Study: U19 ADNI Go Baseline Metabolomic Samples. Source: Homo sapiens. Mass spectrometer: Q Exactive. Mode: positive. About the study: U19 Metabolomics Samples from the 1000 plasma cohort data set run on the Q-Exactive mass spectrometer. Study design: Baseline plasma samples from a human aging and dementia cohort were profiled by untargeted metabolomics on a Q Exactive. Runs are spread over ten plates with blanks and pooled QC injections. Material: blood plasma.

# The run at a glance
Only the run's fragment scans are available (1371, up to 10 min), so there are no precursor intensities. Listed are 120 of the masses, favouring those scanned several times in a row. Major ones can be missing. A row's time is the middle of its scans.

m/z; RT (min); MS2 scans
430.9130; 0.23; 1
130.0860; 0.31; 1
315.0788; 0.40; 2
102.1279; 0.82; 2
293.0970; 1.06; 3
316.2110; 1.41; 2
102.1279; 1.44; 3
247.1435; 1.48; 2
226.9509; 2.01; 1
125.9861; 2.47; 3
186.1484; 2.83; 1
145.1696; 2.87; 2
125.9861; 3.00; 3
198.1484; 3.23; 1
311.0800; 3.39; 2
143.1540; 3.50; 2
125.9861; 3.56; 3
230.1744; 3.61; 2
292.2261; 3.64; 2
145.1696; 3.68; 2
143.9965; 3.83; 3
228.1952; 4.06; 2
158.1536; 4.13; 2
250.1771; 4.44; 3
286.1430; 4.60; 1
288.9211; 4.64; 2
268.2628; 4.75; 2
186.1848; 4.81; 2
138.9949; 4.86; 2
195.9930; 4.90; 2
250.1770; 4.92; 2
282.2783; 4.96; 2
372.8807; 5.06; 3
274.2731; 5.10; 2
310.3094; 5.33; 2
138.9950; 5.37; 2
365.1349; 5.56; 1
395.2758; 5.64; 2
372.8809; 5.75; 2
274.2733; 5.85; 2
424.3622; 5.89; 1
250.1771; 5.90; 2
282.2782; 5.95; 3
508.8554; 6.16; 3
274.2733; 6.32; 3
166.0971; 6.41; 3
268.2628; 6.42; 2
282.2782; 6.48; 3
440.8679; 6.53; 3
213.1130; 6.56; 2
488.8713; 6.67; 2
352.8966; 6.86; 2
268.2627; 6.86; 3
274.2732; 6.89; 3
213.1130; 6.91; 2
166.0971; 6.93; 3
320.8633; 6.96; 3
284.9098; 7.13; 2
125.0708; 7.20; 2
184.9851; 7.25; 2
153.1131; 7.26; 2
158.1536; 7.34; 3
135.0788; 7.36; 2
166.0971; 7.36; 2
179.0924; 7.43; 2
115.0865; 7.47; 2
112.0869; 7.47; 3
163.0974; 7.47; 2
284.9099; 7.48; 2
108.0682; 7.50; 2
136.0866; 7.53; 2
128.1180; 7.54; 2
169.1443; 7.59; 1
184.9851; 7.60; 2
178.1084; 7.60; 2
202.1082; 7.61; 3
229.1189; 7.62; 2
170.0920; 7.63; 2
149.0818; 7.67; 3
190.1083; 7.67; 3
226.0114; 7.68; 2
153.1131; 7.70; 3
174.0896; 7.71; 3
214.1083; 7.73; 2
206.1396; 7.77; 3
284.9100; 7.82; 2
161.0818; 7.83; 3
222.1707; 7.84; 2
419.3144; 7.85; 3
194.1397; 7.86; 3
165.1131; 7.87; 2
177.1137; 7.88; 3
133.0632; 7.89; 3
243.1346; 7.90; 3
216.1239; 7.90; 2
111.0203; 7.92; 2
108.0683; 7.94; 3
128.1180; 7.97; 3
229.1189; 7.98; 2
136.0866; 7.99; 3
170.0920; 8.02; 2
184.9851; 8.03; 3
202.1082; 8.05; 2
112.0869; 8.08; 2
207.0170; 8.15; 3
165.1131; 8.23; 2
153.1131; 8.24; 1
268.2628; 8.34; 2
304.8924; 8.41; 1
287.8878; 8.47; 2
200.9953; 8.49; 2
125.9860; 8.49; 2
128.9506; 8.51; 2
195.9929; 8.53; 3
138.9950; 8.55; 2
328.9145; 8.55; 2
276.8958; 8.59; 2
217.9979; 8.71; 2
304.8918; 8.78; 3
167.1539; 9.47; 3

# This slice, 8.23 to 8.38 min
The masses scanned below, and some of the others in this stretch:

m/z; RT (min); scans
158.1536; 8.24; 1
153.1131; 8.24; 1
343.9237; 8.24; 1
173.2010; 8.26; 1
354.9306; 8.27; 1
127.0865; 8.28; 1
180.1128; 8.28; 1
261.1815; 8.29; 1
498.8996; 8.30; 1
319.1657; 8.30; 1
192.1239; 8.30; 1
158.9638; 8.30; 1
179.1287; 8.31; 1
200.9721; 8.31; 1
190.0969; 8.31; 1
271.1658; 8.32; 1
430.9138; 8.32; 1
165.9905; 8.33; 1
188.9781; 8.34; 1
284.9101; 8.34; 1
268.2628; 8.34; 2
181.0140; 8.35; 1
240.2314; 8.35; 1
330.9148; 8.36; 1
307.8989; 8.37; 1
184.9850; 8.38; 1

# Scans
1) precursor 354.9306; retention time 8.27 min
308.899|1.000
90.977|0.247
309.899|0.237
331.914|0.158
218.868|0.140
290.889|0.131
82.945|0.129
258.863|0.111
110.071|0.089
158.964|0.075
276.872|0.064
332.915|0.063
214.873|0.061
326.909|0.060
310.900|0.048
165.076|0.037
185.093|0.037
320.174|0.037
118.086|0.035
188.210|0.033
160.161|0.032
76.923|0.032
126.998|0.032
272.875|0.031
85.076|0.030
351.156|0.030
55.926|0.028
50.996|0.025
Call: Likely inorganic or metal-containing ion. Estimated probability 0.80.

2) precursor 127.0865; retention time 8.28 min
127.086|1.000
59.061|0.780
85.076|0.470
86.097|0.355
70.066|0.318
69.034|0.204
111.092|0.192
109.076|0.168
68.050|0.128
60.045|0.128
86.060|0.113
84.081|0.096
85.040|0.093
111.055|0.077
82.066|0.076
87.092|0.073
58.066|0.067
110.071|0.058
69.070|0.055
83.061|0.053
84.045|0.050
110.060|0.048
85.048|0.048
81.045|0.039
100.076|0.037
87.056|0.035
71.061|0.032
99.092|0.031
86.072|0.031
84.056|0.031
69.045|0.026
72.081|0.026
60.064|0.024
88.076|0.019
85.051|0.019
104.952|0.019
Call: Likely formula C6H10N2O ([M+H]+, ion C6H11N2O+). Estimated probability 0.85.
Peak assignments: 58.066: C3H8N+ (loss of C3H3NO); 59.061: C2H7N2+ (loss of C4H4O); 60.045: C2H6NO+ (loss of C4H5N); 68.050: C4H6N+ (loss of C2H5NO); 69.034: C4H5O+ (loss of C2H6N2); 69.070: C5H9+ (loss of CH2N2O); 70.066: C4H8N+ (loss of C2H3NO); 71.061: C3H7N2+ (loss of C3H4O); 81.045: C4H5N2+ (loss of C2H6O); 82.066: C5H8N+ (loss of CH3NO); 83.061: C4H7N2+ (loss of C2H4O); 84.045: C4H6NO+ (loss of C2H5N); 84.081: C5H10N+ (loss of HNCO); 85.040: C3H5N2O+ (loss of C3H6); 85.076: C4H9N2+ (loss of C2H2O); 86.060: C4H8NO+ (loss of C2H3N); 87.056: C3H7N2O+ (loss of C3H4); 99.092: C5H11N2+ (loss of CO); 100.076: C5H10NO+ (loss of HCN); 109.076: C6H9N2+ (loss of H2O); 110.060: C6H8NO+ (loss of NH3); 111.055: C5H7N2O+ (loss of CH4); 127.086: C6H11N2O+ (precursor)

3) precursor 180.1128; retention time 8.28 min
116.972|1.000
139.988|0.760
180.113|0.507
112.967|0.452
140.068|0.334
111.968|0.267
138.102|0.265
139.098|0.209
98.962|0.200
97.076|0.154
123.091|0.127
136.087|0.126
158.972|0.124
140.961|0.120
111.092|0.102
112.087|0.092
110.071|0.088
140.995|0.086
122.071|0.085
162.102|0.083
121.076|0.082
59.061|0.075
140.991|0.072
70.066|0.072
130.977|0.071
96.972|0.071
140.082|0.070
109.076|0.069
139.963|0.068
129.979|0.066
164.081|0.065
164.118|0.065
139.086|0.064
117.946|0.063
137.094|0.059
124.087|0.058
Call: Tentative composition C9H14N3O+. The call may need more than this one scan. Some main peaks are unassigned, so the spectrum may be mixed.

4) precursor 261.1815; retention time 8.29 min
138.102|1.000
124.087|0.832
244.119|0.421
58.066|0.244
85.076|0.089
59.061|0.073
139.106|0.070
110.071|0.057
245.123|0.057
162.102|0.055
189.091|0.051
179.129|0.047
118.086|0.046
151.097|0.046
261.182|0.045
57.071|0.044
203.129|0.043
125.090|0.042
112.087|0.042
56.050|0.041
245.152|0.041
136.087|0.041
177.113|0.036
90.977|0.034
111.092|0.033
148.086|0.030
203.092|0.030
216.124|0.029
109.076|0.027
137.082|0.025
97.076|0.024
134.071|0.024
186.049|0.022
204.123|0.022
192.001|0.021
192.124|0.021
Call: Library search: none. Formula: undetermined. Low-mass fragments fit 162.102 C9H12N3+, 138.102 C7H12N3+, 124.087 C6H10N3+, 110.071 C5H8N3+.

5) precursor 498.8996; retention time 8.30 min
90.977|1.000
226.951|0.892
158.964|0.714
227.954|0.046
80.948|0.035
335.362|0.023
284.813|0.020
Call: Likely salt cluster ion. Estimated probability 0.96.

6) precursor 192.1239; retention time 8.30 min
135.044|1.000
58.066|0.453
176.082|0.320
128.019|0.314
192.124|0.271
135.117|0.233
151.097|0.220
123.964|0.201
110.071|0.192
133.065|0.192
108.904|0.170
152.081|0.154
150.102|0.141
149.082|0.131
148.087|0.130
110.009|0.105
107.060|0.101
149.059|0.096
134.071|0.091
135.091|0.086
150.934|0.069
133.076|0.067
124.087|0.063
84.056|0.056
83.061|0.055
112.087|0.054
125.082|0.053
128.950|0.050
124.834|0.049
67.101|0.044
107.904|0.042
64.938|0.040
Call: The ion is C9H14N5+. A better scan would help confirm this.

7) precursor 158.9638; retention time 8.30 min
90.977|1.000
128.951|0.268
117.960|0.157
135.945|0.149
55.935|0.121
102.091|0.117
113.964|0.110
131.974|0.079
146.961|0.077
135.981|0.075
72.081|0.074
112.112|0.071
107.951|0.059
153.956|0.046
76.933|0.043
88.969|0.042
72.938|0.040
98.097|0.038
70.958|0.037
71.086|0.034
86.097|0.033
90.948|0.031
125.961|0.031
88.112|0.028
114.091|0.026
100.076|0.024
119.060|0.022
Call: Likely salt cluster ion. Estimated probability 0.80.

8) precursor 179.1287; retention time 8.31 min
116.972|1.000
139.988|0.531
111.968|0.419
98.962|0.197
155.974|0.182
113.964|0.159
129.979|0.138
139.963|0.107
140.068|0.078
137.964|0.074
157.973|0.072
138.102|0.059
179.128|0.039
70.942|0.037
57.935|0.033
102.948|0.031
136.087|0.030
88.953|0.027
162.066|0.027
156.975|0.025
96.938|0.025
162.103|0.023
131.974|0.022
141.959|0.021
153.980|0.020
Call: The ion is C9H15N4+. A better scan would help confirm this. Some main peaks are unassigned, so the spectrum may be mixed.

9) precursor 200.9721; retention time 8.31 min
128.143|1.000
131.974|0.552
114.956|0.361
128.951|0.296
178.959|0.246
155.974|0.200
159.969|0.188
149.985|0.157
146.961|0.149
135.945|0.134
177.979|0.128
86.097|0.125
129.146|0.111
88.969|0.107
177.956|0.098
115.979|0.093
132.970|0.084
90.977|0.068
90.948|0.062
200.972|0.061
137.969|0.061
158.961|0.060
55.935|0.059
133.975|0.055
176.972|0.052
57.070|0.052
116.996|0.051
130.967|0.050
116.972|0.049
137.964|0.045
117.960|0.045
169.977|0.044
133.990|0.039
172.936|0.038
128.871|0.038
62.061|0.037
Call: Likely inorganic or metal-containing ion. Estimated probability 0.80.

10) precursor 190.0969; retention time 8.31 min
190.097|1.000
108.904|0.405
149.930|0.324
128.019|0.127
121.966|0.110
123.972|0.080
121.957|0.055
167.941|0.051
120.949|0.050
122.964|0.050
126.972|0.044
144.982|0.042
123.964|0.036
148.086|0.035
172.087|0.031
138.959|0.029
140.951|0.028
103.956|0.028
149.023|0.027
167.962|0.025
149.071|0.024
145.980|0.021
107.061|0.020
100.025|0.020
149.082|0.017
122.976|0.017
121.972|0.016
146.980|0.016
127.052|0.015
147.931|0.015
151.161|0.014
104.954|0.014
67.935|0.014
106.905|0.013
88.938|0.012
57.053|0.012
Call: Likely inorganic or metal-containing ion. A better scan would help confirm this. Estimated probability 0.78.

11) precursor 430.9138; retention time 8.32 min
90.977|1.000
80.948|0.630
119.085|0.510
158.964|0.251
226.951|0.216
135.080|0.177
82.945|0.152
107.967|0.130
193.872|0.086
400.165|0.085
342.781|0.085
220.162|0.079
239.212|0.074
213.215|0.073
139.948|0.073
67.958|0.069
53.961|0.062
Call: Likely salt cluster ion. Estimated probability 0.65.

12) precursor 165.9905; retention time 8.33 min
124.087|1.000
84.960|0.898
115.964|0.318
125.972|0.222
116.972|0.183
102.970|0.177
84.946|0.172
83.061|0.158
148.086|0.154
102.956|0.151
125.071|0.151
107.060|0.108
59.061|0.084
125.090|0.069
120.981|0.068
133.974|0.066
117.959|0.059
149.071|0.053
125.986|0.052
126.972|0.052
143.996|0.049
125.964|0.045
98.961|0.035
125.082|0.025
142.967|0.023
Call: Likely inorganic or metal-containing ion. A better scan would help confirm this. Estimated probability 0.78.

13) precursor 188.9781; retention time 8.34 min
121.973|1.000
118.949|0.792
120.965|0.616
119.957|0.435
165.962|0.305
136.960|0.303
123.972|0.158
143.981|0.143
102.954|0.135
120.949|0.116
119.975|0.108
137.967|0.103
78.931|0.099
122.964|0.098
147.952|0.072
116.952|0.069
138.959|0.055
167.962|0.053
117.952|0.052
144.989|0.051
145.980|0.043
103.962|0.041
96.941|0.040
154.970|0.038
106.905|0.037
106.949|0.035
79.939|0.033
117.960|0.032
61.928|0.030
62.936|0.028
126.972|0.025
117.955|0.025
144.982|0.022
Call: Likely inorganic or metal-containing ion. Estimated probability 0.80.

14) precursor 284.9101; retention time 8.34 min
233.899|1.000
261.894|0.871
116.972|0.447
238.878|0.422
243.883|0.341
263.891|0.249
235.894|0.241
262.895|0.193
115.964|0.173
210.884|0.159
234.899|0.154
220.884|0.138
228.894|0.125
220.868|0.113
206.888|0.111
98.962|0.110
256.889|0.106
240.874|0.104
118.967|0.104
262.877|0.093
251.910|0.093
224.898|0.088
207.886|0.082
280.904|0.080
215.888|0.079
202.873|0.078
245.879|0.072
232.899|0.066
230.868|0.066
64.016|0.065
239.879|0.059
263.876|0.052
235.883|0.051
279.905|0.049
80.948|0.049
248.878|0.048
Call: Likely inorganic or metal-containing ion. Estimated probability 0.80.

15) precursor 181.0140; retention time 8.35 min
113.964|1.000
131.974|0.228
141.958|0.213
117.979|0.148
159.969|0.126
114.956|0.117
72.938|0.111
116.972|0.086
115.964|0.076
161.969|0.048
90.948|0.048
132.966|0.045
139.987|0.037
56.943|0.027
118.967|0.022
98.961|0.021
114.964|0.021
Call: Likely inorganic or metal-containing ion. Estimated probability 0.80.

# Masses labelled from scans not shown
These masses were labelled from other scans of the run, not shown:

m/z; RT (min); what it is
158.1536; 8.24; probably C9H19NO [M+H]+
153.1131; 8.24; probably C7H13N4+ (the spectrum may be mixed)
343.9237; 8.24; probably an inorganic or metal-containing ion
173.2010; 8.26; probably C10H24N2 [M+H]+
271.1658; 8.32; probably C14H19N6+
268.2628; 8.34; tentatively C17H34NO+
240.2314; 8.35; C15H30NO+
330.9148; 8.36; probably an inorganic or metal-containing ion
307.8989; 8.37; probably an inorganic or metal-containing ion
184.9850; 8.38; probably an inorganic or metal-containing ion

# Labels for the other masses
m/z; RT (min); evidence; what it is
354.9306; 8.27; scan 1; probably an inorganic or metal-containing ion
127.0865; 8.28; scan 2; probably C6H10N2O [M+H]+
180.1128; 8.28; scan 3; tentatively C9H14N3O+ (the spectrum may be mixed)
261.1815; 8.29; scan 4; unknown
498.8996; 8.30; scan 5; probably a salt cluster ion
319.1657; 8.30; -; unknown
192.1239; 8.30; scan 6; probably C9H14N5+
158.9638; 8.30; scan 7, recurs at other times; probably a salt cluster ion (perhaps background, or a peak's tail)
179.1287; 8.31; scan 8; probably C9H15N4+ (the spectrum may be mixed)
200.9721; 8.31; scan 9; probably an inorganic or metal-containing ion
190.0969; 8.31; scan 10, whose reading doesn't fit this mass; unknown
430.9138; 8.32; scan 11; probably a salt cluster ion
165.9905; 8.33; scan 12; probably an inorganic or metal-containing ion
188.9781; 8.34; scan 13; probably an inorganic or metal-containing ion
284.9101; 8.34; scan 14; probably an inorganic or metal-containing ion
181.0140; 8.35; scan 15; probably an inorganic or metal-containing ion